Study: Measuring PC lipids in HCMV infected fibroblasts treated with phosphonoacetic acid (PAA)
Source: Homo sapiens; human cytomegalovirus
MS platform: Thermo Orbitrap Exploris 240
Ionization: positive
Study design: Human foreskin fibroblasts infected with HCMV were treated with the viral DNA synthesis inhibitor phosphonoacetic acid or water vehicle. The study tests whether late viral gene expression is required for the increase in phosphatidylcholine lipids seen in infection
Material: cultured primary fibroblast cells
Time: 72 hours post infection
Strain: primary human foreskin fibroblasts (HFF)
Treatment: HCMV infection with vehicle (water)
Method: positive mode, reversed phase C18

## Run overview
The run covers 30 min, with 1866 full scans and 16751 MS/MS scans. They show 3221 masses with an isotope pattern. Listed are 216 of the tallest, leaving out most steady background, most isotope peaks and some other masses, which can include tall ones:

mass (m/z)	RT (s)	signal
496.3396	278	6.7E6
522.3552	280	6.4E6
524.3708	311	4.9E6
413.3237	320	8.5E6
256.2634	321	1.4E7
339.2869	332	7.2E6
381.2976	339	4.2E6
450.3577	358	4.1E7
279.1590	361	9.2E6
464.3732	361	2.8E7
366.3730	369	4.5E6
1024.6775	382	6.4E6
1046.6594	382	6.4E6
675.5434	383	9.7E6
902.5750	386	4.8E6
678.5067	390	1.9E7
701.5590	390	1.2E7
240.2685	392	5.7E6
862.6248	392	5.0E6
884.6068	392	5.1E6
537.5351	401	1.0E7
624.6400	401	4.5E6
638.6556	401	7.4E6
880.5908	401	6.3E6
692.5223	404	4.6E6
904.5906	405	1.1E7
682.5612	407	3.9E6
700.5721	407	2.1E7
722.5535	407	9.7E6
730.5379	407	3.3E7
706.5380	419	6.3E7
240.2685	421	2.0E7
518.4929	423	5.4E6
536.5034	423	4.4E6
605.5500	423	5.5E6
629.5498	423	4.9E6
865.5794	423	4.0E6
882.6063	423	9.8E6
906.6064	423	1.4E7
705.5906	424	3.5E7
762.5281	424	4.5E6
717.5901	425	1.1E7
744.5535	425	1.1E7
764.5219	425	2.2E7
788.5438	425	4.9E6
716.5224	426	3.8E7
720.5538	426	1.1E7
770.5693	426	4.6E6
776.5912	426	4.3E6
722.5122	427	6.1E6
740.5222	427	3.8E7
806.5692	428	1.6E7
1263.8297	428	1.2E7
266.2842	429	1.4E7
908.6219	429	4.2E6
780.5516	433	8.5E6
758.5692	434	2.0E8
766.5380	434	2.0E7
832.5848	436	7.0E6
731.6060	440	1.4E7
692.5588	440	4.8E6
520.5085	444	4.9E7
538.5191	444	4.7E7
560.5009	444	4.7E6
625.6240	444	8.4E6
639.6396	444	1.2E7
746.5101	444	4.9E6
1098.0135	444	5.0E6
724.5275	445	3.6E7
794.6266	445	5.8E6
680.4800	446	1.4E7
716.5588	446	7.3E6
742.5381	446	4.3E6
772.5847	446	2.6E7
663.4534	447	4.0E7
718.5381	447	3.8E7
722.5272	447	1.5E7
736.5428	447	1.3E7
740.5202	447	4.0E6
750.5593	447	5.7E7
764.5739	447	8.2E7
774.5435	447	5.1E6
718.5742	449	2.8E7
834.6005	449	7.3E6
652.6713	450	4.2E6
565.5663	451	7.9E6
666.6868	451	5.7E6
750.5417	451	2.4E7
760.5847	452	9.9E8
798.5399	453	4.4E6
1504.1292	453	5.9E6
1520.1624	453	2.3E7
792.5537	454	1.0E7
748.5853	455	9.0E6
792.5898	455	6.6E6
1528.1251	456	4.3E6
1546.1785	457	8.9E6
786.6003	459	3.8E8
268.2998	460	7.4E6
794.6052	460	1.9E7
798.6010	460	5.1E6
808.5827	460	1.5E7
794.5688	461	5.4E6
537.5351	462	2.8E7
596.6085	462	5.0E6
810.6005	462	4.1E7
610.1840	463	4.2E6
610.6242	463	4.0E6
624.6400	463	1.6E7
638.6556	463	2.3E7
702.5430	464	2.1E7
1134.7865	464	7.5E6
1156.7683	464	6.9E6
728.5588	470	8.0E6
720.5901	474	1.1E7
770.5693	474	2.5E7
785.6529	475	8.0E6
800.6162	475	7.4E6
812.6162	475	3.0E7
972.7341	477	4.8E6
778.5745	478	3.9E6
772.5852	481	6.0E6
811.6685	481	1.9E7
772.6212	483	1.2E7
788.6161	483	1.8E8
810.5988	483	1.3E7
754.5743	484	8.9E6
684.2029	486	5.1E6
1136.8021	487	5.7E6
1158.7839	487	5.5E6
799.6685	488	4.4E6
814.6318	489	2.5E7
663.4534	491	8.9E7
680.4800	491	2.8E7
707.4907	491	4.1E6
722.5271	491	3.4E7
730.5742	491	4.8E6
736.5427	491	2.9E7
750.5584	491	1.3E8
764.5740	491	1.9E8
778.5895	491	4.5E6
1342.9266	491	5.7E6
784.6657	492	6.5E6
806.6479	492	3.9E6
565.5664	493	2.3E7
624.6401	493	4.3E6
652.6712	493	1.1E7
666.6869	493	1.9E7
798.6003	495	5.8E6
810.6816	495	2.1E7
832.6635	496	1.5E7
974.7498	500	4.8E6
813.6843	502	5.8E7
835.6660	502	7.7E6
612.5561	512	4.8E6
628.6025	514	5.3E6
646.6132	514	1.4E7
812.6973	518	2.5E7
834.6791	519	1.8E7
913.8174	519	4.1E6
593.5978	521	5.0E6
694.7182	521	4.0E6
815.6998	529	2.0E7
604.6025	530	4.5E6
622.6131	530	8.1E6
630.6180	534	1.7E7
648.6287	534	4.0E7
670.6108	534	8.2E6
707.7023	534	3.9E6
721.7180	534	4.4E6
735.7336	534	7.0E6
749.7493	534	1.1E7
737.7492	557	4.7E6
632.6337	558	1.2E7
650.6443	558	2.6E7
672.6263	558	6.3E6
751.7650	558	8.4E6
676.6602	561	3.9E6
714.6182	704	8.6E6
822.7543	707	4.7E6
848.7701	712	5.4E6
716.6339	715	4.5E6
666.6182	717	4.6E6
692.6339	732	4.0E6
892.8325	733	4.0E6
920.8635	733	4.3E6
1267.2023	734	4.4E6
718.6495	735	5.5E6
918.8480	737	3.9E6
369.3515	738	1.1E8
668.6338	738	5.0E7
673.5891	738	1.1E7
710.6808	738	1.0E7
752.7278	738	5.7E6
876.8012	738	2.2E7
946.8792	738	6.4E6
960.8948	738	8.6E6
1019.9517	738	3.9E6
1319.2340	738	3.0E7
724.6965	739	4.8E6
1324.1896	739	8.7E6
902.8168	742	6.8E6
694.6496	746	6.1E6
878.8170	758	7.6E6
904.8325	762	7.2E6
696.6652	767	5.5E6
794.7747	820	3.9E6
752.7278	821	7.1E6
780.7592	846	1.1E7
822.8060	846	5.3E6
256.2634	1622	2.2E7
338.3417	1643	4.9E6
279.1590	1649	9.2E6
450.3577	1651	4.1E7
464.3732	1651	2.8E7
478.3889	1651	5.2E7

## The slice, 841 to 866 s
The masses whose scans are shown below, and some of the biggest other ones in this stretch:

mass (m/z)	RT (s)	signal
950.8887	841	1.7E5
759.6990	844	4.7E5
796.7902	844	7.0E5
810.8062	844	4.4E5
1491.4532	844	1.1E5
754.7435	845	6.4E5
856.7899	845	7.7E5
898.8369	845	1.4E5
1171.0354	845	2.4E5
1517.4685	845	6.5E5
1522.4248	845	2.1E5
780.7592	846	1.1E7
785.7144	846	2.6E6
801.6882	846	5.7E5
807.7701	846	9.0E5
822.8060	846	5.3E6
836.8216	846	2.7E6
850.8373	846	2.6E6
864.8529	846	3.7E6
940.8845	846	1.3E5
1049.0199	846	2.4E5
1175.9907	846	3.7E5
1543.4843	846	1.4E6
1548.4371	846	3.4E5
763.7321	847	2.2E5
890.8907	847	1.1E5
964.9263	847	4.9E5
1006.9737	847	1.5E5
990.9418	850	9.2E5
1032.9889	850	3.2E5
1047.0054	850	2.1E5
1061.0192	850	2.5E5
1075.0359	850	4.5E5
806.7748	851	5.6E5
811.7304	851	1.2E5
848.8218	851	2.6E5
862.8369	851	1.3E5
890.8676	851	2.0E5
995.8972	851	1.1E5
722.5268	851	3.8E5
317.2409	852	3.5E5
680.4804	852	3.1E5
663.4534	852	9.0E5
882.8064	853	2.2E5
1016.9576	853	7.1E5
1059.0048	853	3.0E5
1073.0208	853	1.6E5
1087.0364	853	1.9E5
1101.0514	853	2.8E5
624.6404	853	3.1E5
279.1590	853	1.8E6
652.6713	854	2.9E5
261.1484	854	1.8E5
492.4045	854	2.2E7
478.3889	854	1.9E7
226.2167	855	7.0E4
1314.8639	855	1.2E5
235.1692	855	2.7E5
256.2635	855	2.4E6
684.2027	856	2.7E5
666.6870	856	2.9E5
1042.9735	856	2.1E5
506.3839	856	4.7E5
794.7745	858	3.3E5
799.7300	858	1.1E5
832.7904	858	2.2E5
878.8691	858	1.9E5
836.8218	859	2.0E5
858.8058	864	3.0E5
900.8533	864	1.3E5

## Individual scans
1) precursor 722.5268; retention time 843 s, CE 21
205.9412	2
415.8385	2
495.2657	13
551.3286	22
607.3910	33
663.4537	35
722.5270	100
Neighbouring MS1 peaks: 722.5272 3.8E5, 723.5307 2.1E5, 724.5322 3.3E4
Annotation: Formula candidates: C45H73NO4P+, score 0.22. Mass differences fit C3H9N to 663.4537.

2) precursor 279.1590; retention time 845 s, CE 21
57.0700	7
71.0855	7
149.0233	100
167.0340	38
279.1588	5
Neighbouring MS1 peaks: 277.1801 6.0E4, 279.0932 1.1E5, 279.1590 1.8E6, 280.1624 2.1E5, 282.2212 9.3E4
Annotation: Tentatively MEHP, CCCCC(CC)COC(=O)c1ccccc1C(=O)O (C16H22O4, [M+H]+). Likely class: Benzene and substituted derivatives.
Peak formulas, by exact mass: 279.1588 C16H23O4+ (precursor) | 167.0340 C8H7O4+ | 149.0233 C8H5O3+ | 71.0855 C5H11+ | 57.0700 C4H9+
Possible structures for C16H22O4 [M+H]+ (probability): MEHP, CCCCC(CC)COC(=O)c1ccccc1C(=O)O: 0.67 | Octyl hydrogen phthalate, CCCCCCCCOC(=O)c1ccccc1C(=O)O: 0.04 | something else: 0.29

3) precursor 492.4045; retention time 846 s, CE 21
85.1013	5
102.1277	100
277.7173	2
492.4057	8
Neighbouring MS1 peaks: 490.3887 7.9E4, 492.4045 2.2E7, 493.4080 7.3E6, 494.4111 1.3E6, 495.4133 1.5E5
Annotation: Ion formula probably C30H54NO4+. A better scan would help confirm this.
Peak formulas, by exact mass: 492.4057 C30H54NO4+ (precursor) | 85.1013 C6H13+

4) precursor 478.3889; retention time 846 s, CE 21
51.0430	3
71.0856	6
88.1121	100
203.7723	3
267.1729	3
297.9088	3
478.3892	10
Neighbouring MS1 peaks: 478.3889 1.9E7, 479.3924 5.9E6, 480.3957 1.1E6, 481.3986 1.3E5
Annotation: Ion formula probably C29H52NO4+. Likely class: Steroids and steroid derivatives.
Peak formulas, by exact mass: 478.3892 C29H52NO4+ (precursor) | 88.1121 C5H14N+ | 71.0856 C5H11+

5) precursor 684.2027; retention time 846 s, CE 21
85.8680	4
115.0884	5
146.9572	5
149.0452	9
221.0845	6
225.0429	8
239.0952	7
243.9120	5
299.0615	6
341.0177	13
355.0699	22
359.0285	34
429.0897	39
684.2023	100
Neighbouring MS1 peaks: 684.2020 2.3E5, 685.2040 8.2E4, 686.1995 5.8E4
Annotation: Reads as siloxane background ion.

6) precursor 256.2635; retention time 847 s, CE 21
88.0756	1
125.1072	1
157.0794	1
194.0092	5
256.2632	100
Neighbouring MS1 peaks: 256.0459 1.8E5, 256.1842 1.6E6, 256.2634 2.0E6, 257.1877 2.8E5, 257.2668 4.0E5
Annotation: The ion is C16H34NO+. May be an in-source fragment.

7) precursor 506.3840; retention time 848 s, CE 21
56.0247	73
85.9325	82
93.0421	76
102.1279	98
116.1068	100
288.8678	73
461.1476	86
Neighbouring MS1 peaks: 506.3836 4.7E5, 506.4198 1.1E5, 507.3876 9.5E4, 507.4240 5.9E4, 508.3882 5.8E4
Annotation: Ion formula probably C30H52NO5+. A better scan would help confirm this.
Peak formulas, by exact mass: 116.1068 C6H14NO+ | 102.1279 C6H16N+

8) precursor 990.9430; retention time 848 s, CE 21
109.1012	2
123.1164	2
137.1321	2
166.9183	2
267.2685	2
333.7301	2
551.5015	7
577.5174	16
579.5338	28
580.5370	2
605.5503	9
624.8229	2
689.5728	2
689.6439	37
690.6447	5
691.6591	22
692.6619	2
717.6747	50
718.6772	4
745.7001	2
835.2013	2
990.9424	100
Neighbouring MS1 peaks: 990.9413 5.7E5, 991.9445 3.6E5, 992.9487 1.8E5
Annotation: [M+NH4]+ of TG 60:1, C63H120O6 (rule-based lipid annotation).
Peak formulas, by exact mass: 990.9424 C63H124NO6+ (precursor) | 717.6747 C47H89O4+ | 691.6591 C45H87O4+ | 689.6439 C45H85O4+ | 605.5503 C39H73O4+ | 579.5338 C37H71O4+ | 577.5174 C37H69O4+ | 123.1164 C9H15+

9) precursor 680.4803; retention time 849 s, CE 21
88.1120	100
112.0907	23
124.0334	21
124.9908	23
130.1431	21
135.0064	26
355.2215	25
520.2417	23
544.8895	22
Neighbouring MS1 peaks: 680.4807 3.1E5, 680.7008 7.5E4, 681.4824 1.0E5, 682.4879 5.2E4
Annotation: The ion is C42H67NO4P+. This ion alone may not settle the call.

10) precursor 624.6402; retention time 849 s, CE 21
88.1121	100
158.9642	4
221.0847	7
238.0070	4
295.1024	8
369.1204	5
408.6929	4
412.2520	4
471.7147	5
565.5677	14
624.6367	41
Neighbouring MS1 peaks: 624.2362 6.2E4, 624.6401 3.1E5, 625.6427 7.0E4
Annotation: Formula candidates: C39H82N3O2+, score 0.20. Mass differences fit C3H9N to 565.5677.

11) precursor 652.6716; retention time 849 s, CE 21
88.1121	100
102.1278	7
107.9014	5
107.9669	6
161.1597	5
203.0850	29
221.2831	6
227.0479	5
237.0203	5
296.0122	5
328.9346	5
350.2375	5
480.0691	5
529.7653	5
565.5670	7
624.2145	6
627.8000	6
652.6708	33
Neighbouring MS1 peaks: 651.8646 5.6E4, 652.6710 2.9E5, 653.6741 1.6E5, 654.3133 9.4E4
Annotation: Formula candidates: C41H86N3O2+, score 0.35.

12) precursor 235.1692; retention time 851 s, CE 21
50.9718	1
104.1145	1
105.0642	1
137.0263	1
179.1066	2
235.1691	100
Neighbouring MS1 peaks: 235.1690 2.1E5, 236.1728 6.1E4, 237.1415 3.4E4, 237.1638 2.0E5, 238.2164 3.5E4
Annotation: Ion formula probably C15H23O2+.

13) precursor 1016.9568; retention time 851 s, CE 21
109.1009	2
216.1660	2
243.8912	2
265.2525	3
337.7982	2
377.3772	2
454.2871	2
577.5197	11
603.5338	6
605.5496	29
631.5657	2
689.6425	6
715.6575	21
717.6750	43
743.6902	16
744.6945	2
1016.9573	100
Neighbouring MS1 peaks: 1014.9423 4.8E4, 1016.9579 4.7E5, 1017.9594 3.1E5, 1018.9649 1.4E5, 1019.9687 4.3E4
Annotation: triacylglycerol; TG 62:2; C65H122O6; [M+NH4]+.
Peak formulas, by exact mass: 1016.9573 C65H126NO6+ (precursor) | 743.6902 C49H91O4+ | 717.6750 C47H89O4+ | 689.6425 C45H85O4+ | 631.5657 C41H75O4+ | 605.5496 C39H73O4+ | 603.5338 C39H71O4+ | 577.5197 C37H69O4+ | 265.2525 C18H33O+

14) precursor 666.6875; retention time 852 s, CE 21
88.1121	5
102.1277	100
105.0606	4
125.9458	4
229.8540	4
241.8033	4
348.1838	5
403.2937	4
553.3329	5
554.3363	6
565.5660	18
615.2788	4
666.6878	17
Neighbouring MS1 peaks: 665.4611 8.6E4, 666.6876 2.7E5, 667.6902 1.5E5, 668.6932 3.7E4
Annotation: Formula candidates: C42H88N3O2+, score 0.23.

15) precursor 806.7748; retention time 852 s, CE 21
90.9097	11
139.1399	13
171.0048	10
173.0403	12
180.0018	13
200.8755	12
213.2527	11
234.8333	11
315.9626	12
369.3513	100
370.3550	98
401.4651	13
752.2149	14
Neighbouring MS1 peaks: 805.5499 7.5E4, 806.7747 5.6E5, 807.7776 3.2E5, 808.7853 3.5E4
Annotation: The ion is C55H100NO2+. A better scan would help confirm this. Some main peaks are unassigned, so the spectrum may be mixed.

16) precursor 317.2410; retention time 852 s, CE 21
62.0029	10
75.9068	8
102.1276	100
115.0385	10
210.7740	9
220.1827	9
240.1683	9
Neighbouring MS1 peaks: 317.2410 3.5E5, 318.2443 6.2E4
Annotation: Not annotated.

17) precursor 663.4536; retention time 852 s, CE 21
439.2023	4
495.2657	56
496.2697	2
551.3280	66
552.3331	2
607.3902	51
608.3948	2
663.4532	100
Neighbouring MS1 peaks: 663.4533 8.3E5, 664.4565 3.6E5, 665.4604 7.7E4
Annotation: [M+H]+ of C42H63O4P; probably Tris(2,4-di-tert-butylphenyl)phosphate, CC(C)(C)c1ccc(OP(=O)(Oc2ccc(C(C)(C)C)cc2C(C)(C)C)Oc2ccc(C(C)(C)C)cc2C(C)(C)C)c(C(C)(C)C)c1 or a near isomer. Likely class: Organic phosphoric acids and derivatives.
Peak formulas, by exact mass: 663.4532 C42H64O4P+ (precursor) | 607.3902 C38H56O4P+ (loss of C4H8) | 551.3280 C34H48O4P+ | 495.2657 C30H40O4P+ | 439.2023 C26H32O4P+
Possible structures for C42H63O4P [M+H]+ (probability): Tris(2,4-di-tert-butylphenyl)phosphate, CC(C)(C)c1ccc(OP(=O)(Oc2ccc(C(C)(C)C)cc2C(C)(C)C)Oc2ccc(C(C)(C)C)cc2C(C)(C)C)c(C(C)(C)C)c1: 0.40 | tris(3,5-ditert-butylphenyl) phosphate, CC(C)(C)c1cc(OP(=O)(Oc2cc(C(C)(C)C)cc(C(C)(C)C)c2)Oc2cc(C(C)(C)C)cc(C(C)(C)C)c2)cc(C(C)(C)C)c1: 0.04 | something else: 0.56

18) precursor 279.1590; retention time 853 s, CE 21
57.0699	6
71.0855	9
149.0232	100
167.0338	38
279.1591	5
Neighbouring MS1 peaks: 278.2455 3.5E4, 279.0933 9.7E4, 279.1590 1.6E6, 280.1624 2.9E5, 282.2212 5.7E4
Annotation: Tentatively MEHP, CCCCC(CC)COC(=O)c1ccccc1C(=O)O (C16H22O4, [M+H]+). Likely class: Benzene and substituted derivatives.
Peak formulas, by exact mass: 279.1591 C16H23O4+ (precursor) | 167.0338 C8H7O4+ | 149.0232 C8H5O3+ | 71.0855 C5H11+ | 57.0699 C4H9+
Possible structures for C16H22O4 [M+H]+ (probability): MEHP, CCCCC(CC)COC(=O)c1ccccc1C(=O)O: 0.67 | Octyl hydrogen phthalate, CCCCCCCCOC(=O)c1ccccc1C(=O)O: 0.04 | something else: 0.29

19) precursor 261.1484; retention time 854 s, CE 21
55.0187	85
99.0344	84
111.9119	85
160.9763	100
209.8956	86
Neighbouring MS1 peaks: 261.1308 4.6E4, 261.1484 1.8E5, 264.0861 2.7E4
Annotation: The ion is C16H21O3+. This ion alone may not settle the call.

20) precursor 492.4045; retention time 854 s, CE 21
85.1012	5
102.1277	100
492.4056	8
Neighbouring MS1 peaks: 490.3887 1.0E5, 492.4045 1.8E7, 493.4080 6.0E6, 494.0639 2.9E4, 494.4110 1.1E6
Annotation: Ion formula probably C30H54NO4+.
Peak formulas, by exact mass: 492.4056 C30H54NO4+ (precursor) | 102.1277 C6H16N+ | 85.1012 C6H13+

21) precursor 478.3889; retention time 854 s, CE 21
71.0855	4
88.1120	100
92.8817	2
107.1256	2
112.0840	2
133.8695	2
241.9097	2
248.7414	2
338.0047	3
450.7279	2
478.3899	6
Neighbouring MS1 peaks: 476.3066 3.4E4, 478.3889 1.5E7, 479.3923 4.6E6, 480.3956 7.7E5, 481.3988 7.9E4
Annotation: Ion formula probably C29H52NO4+. Likely class: Steroids and steroid derivatives.
Peak formulas, by exact mass: 478.3899 C29H52NO4+ (precursor) | 88.1120 C5H14N+ | 71.0855 C5H11+

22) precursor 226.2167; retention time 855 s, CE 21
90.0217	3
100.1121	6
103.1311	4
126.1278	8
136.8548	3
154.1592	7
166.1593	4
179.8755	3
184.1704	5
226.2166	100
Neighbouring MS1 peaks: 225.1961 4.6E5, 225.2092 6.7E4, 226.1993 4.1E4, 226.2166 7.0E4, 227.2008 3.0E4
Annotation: Ion formula probably C14H28NO+.
Peak formulas, by exact mass: 226.2166 C14H28NO+ (precursor) | 184.1704 C11H22NO+ (loss of C3H6) | 166.1593 C11H20N+ (loss of C3H8O) | 154.1592 C10H20N+ (loss of C4H8O) | 126.1278 C8H16N+ | 100.1121 C6H14N+

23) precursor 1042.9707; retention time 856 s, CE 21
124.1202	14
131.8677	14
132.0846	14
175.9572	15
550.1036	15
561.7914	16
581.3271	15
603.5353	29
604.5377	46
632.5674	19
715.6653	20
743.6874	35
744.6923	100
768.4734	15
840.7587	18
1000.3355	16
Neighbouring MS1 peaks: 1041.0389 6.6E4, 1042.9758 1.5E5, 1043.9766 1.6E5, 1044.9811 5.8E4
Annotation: Ion formula probably C67H128NO6+. A better scan would help confirm this.

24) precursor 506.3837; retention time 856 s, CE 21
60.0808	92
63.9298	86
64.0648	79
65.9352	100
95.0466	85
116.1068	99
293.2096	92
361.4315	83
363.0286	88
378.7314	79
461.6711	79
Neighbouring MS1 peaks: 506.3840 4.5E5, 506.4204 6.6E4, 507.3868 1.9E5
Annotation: The ion is C30H52NO5+. A better scan would help confirm this. Some main peaks are unassigned, so the spectrum may be mixed.

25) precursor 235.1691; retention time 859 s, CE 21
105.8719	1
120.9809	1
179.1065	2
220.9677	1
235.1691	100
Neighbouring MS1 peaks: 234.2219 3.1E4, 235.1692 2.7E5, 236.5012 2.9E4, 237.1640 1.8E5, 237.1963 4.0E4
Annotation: Ion formula probably C15H23O2+.

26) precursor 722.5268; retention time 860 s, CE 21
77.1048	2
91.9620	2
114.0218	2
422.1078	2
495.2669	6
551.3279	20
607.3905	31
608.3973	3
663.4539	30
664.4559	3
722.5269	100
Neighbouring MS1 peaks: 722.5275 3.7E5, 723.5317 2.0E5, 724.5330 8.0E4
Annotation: Formula candidates: C45H73NO4P+, score 0.22. Mass differences fit C3H9N to 663.4539.

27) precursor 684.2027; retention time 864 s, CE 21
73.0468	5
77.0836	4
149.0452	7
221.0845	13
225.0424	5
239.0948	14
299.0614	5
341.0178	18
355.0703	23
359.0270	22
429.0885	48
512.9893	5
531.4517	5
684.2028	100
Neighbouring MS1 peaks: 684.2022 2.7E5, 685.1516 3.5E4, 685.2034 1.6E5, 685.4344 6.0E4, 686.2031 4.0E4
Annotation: Reads as siloxane background ion.

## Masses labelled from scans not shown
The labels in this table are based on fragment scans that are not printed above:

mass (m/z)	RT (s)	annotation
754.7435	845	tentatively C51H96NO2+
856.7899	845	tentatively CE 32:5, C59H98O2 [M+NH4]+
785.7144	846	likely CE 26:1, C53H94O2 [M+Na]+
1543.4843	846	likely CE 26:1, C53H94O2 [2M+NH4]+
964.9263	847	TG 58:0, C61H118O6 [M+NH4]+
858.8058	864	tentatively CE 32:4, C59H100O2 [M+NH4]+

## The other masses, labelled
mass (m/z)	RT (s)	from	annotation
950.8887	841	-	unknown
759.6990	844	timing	probably [M+Na]+ of the molecule that gives 754.7435 (tentatively C51H92O2)
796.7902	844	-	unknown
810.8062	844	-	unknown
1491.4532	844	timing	probably [2M+NH4]+ of the molecule that gives 754.7435 (tentatively C51H92O2)
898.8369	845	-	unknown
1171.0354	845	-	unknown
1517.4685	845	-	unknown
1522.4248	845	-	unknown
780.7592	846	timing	probably [M+NH4]+ of the molecule that gives 785.7144 (likely CE 26:1)
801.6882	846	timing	probably [M+K]+ of the molecule that gives 785.7144 (likely CE 26:1)
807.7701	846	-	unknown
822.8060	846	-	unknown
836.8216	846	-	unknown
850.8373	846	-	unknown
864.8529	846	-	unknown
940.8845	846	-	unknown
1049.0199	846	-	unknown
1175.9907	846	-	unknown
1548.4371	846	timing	probably [2M+Na]+ of the molecule that gives 785.7144 (likely CE 26:1)
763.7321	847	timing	probably [M+H]+ of the molecule that gives 785.7144 (likely CE 26:1)
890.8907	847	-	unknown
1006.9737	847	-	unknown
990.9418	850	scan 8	TG 60:1, C63H120O6 [M+NH4]+
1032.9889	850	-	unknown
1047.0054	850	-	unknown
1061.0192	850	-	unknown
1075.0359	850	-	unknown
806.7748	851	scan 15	probably C55H100NO2+ (the spectrum may be mixed)
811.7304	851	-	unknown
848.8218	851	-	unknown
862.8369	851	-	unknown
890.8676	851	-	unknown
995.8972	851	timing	probably [M+Na]+ of the molecule that gives 990.9418 (TG 60:1)
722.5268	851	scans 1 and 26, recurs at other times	unknown (perhaps background, or a peak's tail)
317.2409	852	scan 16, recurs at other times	unknown (perhaps background, or a peak's tail)
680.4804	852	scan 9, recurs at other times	probably C42H67NO4P+ (perhaps background, or a peak's tail)
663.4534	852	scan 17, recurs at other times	likely Tris(2,4-di-tert-butylphenyl)phosphate or an isomer, C42H63O4P [M+H]+, usually a lab contaminant (perhaps background, or a peak's tail)
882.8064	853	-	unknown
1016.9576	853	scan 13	TG 62:2, C65H122O6 [M+NH4]+
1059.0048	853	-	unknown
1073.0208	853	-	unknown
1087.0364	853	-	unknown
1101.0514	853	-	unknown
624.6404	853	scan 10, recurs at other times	unknown (perhaps background, or a peak's tail)
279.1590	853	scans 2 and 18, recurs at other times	tentatively MEHP, C16H22O4 [M+H]+, usually a lab contaminant (perhaps background, or a peak's tail)
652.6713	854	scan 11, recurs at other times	unknown (perhaps background, or a peak's tail)
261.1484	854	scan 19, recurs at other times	probably C16H21O3+ (perhaps background, or a peak's tail)
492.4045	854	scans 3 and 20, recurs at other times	tentatively C30H54NO4+ (perhaps background, or a peak's tail)
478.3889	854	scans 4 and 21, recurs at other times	tentatively C29H52NO4+ (perhaps background, or a peak's tail)
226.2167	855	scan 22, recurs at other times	tentatively C14H28NO+ (perhaps background, or a peak's tail)
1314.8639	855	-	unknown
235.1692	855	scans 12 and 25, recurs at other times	tentatively C15H23O2+ (perhaps background, or a peak's tail)
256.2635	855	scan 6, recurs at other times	probably C16H34NO+ (perhaps background, or a peak's tail)
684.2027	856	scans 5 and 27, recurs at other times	probably a siloxane background ion (perhaps background, or a peak's tail)
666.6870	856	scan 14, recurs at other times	unknown (perhaps background, or a peak's tail)
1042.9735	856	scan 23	tentatively C67H128NO6+
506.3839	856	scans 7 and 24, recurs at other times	tentatively C30H52NO5+ (perhaps background, or a peak's tail)
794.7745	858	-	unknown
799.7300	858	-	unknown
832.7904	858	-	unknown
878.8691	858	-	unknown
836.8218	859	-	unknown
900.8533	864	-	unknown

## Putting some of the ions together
- At 845 s, 3 masses probably come from one molecule, C51H92O2: 754.7435 [M+NH4]+, 759.6990 [M+Na]+ and 1491.4532 [2M+NH4]+.
- At 846 s, 5 masses probably come from one molecule, likely CE 26:1 (C53H94O2): 785.7144 [M+Na]+, 763.7321 [M+H]+, 780.7592 [M+NH4]+, 801.6882 [M+K]+ and 1548.4371 [2M+Na]+.
- At 850 s, 2 masses probably come from one molecule, TG 60:1 (C63H120O6): 990.9418 [M+NH4]+ and 995.8972 [M+Na]+.